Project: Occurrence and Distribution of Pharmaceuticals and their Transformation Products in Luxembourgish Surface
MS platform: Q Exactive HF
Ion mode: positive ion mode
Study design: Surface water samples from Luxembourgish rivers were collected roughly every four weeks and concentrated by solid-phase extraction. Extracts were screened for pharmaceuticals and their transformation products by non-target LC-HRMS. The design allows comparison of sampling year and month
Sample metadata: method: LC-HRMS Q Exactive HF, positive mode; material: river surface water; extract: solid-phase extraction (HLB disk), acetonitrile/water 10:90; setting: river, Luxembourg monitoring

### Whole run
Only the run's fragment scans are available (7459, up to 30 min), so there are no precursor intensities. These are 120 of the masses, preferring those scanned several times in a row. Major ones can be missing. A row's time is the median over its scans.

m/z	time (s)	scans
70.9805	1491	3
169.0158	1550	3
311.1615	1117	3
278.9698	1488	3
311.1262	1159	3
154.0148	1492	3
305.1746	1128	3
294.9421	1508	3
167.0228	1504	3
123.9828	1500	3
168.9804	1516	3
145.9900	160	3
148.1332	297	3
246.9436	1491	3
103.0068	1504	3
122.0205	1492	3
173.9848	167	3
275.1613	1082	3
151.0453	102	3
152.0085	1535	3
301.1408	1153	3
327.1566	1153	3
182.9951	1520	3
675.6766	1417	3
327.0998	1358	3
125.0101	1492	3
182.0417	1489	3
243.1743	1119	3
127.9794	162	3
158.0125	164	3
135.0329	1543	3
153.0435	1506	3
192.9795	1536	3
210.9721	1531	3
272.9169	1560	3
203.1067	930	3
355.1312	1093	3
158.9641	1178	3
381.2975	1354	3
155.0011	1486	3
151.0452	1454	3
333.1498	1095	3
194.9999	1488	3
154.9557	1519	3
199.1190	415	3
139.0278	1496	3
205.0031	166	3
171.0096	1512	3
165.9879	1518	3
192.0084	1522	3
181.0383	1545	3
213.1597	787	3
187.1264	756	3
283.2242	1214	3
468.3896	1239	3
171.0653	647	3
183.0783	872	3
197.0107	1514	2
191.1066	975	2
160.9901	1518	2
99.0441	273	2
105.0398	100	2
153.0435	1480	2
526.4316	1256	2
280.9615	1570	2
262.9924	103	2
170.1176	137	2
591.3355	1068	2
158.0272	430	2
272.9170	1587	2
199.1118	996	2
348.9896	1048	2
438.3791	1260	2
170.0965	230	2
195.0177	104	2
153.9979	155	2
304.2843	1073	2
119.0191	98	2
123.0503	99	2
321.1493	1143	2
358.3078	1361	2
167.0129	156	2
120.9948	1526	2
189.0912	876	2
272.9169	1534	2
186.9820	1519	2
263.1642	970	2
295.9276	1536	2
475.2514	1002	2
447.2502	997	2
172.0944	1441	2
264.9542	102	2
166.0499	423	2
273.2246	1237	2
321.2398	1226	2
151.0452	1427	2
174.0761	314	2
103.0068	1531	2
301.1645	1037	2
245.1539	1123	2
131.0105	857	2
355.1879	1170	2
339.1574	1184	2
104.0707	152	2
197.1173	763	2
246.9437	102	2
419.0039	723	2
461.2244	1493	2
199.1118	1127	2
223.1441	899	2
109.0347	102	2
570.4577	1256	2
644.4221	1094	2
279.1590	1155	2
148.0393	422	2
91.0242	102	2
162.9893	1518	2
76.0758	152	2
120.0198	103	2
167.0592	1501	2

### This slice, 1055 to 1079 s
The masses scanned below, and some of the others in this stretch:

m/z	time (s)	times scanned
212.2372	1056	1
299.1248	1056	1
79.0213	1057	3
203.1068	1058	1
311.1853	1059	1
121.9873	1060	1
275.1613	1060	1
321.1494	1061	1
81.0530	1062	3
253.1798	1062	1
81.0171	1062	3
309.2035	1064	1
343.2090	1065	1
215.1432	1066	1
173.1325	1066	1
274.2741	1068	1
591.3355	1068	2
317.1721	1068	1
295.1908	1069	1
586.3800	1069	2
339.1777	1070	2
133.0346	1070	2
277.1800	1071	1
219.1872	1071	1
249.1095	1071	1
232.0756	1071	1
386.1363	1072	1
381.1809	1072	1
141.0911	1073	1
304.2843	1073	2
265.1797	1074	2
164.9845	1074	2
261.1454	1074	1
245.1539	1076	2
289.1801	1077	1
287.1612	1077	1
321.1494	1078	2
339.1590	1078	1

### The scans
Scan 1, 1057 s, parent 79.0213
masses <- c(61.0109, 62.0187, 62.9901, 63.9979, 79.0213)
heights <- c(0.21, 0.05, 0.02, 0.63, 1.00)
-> Dimethyl sulfoxide, C[S+](C)[O-]; C2H6OS, [M+H]+. No standard was run. (p = 0.90).
Peaks: 61.0109 C2H5S+ loss of H2O; 79.0213 C2H7OS+ precursor
Ranked candidates for C2H6OS [M+H]+: Dimethyl sulfoxide, C[S+](C)[O-]: 0.90; something else: 0.10

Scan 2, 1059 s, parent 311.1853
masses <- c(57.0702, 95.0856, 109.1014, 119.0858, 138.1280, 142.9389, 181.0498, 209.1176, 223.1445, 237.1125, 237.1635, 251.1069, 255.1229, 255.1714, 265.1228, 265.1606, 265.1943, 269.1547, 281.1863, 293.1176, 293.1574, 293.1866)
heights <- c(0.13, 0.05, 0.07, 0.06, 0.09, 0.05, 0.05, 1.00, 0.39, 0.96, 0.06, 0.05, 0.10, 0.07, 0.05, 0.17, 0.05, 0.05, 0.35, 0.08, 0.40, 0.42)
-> C17H27O5+; most likely C17H26O5 as [M+H]+. No structure assigned. A better scan would help confirm this. (p = 0.82).
Peaks: 57.0702 C4H9+; 95.0856 C7H11+; 109.1014 C8H13+; 119.0858 C9H11+ loss of C8H16O5; 181.0498 C9H9O4+ loss of C8H18O; 209.1176 C12H17O3+ loss of C5H10O2; 237.1125 C13H17O4+ loss of C4H10O; 255.1229 C13H19O5+ loss of C4H8

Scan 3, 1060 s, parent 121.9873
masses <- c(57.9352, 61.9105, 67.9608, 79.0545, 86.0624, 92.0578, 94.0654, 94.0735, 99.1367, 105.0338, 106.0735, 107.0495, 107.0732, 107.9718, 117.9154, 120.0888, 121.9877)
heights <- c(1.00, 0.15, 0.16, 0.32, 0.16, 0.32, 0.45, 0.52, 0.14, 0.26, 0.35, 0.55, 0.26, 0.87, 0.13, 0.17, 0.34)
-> Reads as inorganic or metal-containing ion. A better scan would help confirm this. (p = 0.78)

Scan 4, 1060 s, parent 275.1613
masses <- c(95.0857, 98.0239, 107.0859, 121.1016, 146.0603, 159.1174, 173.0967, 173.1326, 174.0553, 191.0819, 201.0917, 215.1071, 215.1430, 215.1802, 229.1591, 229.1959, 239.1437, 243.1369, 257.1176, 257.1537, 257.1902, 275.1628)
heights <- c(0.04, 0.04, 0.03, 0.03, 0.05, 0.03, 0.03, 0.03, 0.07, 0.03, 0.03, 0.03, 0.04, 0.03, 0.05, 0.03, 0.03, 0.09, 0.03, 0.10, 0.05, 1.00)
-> Ion formula C15H24NaO3+; adduct and structure open. This ion alone may not settle the call.

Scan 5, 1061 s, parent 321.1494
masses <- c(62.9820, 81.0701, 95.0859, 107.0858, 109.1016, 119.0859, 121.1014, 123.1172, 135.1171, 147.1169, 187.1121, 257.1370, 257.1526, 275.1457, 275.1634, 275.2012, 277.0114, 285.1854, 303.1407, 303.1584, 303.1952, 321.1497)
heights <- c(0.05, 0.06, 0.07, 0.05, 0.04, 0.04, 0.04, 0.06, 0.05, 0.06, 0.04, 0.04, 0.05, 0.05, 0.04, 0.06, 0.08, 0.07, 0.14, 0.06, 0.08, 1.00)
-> Ion formula probably C21H21O3+. A better scan would help confirm this.

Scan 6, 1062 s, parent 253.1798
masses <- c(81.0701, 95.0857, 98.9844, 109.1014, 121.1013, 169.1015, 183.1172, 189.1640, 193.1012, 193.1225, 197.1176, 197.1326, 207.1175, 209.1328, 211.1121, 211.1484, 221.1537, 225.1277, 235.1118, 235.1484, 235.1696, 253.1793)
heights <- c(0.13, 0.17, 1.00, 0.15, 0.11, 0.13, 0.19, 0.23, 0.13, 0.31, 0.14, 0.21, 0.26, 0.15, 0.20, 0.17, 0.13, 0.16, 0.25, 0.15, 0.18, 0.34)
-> Ion formula probably C15H25O3+.

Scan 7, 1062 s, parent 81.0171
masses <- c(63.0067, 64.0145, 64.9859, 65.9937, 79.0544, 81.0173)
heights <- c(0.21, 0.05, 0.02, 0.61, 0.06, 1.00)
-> Neutral losses: H2O to 63.0067. Formula: undetermined. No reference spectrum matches.

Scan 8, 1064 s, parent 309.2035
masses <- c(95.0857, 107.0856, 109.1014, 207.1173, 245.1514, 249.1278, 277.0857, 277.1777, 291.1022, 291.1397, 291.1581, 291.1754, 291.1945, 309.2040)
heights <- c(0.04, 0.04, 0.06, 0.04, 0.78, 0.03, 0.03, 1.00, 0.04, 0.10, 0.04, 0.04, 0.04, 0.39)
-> Ion formula probably C16H30NaO4+. This spectrum alone may not be enough to confirm it. (p = 0.62).
Peaks: 107.0856 C8H11+; 109.1014 C8H13+; 277.1777 C15H26NaO3+ loss of CH4O; 309.2040 C16H30NaO4+ precursor

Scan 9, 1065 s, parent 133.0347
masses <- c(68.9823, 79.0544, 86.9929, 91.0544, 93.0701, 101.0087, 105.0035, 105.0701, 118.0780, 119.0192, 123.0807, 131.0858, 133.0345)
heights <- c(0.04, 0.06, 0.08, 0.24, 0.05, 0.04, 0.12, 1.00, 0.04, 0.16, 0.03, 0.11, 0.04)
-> Reads as magnesium adduct ion (MgC3H9O4+). A better scan would help confirm this. (p = 0.81)

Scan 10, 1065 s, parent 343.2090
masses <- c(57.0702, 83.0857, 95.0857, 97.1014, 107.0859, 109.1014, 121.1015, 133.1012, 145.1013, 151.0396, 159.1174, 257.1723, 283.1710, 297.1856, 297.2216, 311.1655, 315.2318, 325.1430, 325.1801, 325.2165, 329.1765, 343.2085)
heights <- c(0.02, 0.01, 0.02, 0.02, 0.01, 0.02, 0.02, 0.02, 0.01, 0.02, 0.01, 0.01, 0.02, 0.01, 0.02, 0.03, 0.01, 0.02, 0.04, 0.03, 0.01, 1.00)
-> Ion formula probably C16H32NaO6+. A better scan would help confirm this. (p = 0.75).
Peaks: 57.0702 C4H9+; 83.0857 C6H11+; 95.0857 C7H11+; 97.1014 C7H13+; 107.0859 C8H11+; 109.1014 C8H13+; 121.1015 C9H13+; 133.1012 C10H13+; 145.1013 C11H13+; 159.1174 C12H15+; 257.1723 C12H26NaO4+ loss of C4H6O2; 343.2085 C16H32NaO6+ precursor

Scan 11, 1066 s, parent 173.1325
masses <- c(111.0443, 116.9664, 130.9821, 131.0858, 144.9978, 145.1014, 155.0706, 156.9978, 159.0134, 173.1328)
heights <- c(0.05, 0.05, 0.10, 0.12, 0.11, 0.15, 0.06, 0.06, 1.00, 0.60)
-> Ion formula probably C13H17+.

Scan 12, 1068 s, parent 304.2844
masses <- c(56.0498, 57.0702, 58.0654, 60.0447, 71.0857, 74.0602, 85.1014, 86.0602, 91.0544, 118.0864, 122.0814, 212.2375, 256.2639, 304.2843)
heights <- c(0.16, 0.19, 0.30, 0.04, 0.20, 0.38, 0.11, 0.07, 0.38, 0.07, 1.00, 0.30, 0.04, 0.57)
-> Ion formula probably C17H38NO3+. (p = 0.81).
Peaks: 56.0498 C3H6N+; 57.0702 C4H9+; 58.0654 C3H8N+; 71.0857 C5H11+; 74.0602 C3H8NO+; 85.1014 C6H13+; 86.0602 C4H8NO+; 91.0544 C7H7+; 118.0864 C5H12NO2+ loss of C12H26O; 122.0814 C4H12NO3+ loss of C13H26; 212.2375 C14H30N+ loss of C3H8O3; 256.2639 C16H34NO+ loss of CH4O2; 304.2843 C17H38NO3+ precursor

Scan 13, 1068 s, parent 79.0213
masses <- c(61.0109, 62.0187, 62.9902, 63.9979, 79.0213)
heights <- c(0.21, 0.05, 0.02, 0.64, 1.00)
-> Dimethyl sulfoxide, C[S+](C)[O-]; C2H6OS, [M+H]+. No standard was run. (p = 0.90).
Peaks: 61.0109 C2H5S+ loss of H2O; 79.0213 C2H7OS+ precursor
Ranked candidates for C2H6OS [M+H]+: Dimethyl sulfoxide, C[S+](C)[O-]: 0.90; something else: 0.10

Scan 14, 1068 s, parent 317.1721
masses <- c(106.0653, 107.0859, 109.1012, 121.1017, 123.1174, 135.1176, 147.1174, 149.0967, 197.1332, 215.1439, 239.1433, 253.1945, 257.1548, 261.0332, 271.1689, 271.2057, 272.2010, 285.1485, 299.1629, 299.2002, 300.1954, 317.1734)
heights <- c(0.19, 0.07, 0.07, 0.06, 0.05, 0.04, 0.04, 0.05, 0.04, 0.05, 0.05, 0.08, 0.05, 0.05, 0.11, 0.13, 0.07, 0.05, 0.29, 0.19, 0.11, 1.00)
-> Ion formula probably C17H26NaO4+. (p = 0.59).
Peaks: 107.0859 C8H11+; 109.1012 C8H13+; 121.1017 C9H13+ loss of C8H13NaO4; 123.1174 C9H15+ loss of C8H11NaO4; 135.1176 C10H15+ loss of C7H11NaO4; 147.1174 C11H15+ loss of C6H11NaO4; 149.0967 C10H13O+ loss of C7H13NaO3; 197.1332 C15H17+; 215.1439 C15H19O+; 239.1433 C17H19O+; 257.1548 C17H21O2+; 299.1629 C17H24NaO3+ loss of H2O; 317.1734 C17H26NaO4+ precursor

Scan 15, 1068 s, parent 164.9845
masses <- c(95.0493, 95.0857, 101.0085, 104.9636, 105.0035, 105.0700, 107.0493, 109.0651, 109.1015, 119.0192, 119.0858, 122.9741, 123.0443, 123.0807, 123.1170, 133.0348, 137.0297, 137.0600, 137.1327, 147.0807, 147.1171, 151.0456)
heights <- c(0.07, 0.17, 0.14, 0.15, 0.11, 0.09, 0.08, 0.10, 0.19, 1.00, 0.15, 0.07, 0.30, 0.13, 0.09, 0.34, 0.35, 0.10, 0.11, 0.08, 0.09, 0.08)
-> Neutral losses: C2H4O2 to 104.9636. Formula: undetermined. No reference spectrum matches.

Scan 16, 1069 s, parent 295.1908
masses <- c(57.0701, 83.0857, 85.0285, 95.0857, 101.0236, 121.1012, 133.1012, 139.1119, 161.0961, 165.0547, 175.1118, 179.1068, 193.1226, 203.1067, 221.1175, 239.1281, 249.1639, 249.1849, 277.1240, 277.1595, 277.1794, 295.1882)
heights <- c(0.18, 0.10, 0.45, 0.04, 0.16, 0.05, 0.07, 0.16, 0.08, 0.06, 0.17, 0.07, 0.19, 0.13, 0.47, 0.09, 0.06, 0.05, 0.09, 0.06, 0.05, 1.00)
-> C17H26O4, [M+H]+: 6-Gingerol or an isomer (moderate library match). CCCCCC(O)CC(=O)CCc1ccc(O)c(OC)c1.
Peaks: 85.0285 C4H5O2+; 101.0236 C4H5O3+ loss of C13H22O; 121.1012 C9H13+ loss of C8H14O4; 139.1119 C9H15O+ loss of C8H12O3; 165.0547 C9H9O3+ loss of C8H18O; 175.1118 C12H15O+ loss of C5H12O3; 179.1068 C11H15O2+ loss of C6H12O2; 193.1226 C12H17O2+ loss of C5H10O2; 221.1175 C13H17O3+ loss of C4H10O; 239.1281 C13H19O4+ loss of C4H8; 295.1882 C17H27O4+ precursor

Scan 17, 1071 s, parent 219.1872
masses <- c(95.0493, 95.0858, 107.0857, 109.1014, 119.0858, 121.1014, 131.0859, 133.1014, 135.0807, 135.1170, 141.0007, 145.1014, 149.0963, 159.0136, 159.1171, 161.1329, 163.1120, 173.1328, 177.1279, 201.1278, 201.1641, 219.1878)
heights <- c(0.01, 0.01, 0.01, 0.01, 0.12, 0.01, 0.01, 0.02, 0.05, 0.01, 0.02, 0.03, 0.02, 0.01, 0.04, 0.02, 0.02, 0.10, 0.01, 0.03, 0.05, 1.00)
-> By mass alone: 173.1328 C13H17+, 161.1329 C12H17+, 159.1171 C12H15+, 145.1014 C11H13+, 135.1170 C10H15+, 133.1014 C10H13+, 131.0859 C10H11+, 121.1014 C9H13+, 119.0858 C9H11+, 109.1014 C8H13+, 107.0857 C8H11+, 95.0858 C7H11+. Formula: undetermined. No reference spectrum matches.

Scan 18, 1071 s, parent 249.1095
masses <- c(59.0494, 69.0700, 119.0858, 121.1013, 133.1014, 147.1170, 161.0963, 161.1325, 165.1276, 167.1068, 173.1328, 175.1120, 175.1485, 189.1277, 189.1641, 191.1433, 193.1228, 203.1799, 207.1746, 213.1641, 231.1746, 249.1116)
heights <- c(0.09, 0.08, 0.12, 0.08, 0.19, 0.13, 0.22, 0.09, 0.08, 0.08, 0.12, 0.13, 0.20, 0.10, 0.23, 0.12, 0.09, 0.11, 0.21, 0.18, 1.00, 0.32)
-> Ion formula probably C12H18NaO4+. This ion alone may not settle the call.

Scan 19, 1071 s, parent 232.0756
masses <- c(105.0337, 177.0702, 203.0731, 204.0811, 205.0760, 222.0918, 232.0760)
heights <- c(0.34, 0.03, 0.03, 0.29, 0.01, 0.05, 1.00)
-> [M+H-H2O]+ of C16H11NO2, probably 2-Cyano-3,3-diphenylacrylic acid, N#CC(C(=O)O)=C(c1ccccc1)c1ccccc1. (p = 0.80). Likely class: Benzene and substituted derivatives.
Peaks: 105.0337 C7H5O+ loss of C9H5N; 177.0702 C14H9+ loss of C2HNO; 204.0811 C15H10N+ loss of CO; 232.0760 C16H10NO+ precursor
Ranked candidates for C16H11NO2 [M+H-H2O]+: 2-Cyano-3,3-diphenylacrylic acid, N#CC(C(=O)O)=C(c1ccccc1)c1ccccc1: 0.80; something else: 0.20

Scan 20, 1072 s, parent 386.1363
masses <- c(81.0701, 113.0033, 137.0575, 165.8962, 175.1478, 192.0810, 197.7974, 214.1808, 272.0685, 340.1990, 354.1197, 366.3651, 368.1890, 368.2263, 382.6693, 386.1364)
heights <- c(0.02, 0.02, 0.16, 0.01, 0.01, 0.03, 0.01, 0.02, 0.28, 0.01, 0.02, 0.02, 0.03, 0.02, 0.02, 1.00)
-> C22H21NNaO4+; most likely C22H21NO4 as [M+Na]+. No structure assigned. This ion alone may not settle the call. (p = 0.81).
Peaks: 81.0701 C6H9+; 137.0575 C6H10NaO2+; 192.0810 C14H10N+ loss of C8H11NaO4; 272.0685 C16H11NNaO2+ loss of C6H10O2; 386.1364 C22H21NNaO4+ precursor

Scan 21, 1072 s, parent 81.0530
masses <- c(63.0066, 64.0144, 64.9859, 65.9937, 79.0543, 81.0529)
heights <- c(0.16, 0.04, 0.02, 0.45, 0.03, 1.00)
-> Ion formula probably C5H6N+. What was isolated is the M+1 isotope of that ion.

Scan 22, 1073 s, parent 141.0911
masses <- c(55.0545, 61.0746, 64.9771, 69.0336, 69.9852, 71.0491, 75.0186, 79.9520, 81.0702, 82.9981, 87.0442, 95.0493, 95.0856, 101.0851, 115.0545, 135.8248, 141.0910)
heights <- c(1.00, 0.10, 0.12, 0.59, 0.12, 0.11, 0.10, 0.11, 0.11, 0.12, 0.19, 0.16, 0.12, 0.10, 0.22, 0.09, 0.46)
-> C8H13O2+; most likely C8H12O2 as [M+H]+. No structure assigned. (p = 0.73).
Peaks: 55.0545 C4H7+ loss of C4H6O2; 69.0336 C4H5O+ loss of C4H8O; 71.0491 C4H7O+ loss of C4H6O; 81.0702 C6H9+ loss of C2H4O2; 87.0442 C4H7O2+ loss of C4H6; 95.0493 C6H7O+ loss of C2H6O; 95.0856 C7H11+ loss of CH2O2; 141.0910 C8H13O2+ precursor

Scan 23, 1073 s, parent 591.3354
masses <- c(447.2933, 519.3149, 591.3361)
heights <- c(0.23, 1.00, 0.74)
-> Ion formula probably C27H52NaO12+. (p = 0.53).
Peaks: 447.2933 C21H44NaO8+ loss of C6H8O4; 591.3361 C27H52NaO12+ precursor

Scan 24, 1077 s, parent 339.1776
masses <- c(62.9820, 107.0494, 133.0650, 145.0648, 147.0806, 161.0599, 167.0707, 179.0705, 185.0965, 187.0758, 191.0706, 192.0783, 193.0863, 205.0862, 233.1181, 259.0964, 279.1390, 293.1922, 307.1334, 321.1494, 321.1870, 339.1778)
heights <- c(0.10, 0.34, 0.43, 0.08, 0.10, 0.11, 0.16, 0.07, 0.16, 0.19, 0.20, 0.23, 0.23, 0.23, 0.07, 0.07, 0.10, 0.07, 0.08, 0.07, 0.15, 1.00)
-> By mass alone: 107.0494 C7H7O+. Formula: undetermined. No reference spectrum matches.

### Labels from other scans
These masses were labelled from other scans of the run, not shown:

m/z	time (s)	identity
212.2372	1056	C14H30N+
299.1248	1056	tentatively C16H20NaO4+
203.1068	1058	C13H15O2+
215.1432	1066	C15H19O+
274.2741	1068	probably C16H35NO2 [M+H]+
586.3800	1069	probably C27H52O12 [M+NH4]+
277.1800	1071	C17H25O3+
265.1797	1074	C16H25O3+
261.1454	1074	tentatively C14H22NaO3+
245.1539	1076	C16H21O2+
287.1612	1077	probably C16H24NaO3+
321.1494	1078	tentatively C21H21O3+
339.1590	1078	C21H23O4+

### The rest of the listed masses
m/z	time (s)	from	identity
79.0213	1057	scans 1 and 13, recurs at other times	Dimethyl sulfoxide, C2H6OS [M+H]+, usually a lab contaminant (perhaps background, or a peak's tail)
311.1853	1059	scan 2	probably C17H26O5 [M+H]+
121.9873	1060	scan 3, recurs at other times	probably an inorganic or metal-containing ion (perhaps background, or a peak's tail)
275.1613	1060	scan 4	probably C15H24NaO3+
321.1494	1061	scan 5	tentatively C21H21O3+
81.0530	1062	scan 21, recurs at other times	perhaps an isotope peak of C5H6N+ (perhaps background, or a peak's tail)
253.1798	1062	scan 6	tentatively C15H25O3+
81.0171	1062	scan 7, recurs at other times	not assigned (perhaps background, or a peak's tail)
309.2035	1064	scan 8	tentatively C16H30NaO4+
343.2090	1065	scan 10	tentatively C16H32NaO6+
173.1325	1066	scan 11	tentatively C13H17+
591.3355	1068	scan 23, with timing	probably [M+Na]+ of the molecule that gives 586.3800 (C27H52O12)
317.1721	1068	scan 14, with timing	probably [M+Na]+ of the molecule that gives 295.1908 (tentatively 6-Gingerol or an isomer)
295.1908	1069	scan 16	tentatively 6-Gingerol or an isomer, C17H26O4 [M+H]+
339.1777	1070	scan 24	not assigned
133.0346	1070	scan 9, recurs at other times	probably a magnesium adduct ion (perhaps background, or a peak's tail)
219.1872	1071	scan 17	not assigned
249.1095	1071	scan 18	tentatively C12H18NaO4+
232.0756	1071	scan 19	likely 2-Cyano-3,3-diphenylacrylic acid, C16H11NO2 [M+H-H2O]+
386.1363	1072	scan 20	probably C22H21NO4 [M+Na]+
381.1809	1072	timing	probably [M+NH4]+ of the molecule that gives 386.1363 (C22H21NO4)
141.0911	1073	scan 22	probably C8H12O2 [M+H]+
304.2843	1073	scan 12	tentatively C17H38NO3+
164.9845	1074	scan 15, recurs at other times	not assigned (perhaps background, or a peak's tail)
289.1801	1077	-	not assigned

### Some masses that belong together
- At 1069 s, 2 masses probably come from one molecule, tentatively 6-Gingerol or an isomer (C17H26O4): 295.1908 [M+H]+ and 317.1721 [M+Na]+.
- At 1069 s, 2 masses probably come from one molecule, C27H52O12: 586.3800 [M+NH4]+ and 591.3355 [M+Na]+.
- At 1072 s, 2 masses probably come from one molecule, C22H21NO4: 386.1363 [M+Na]+ and 381.1809 [M+NH4]+.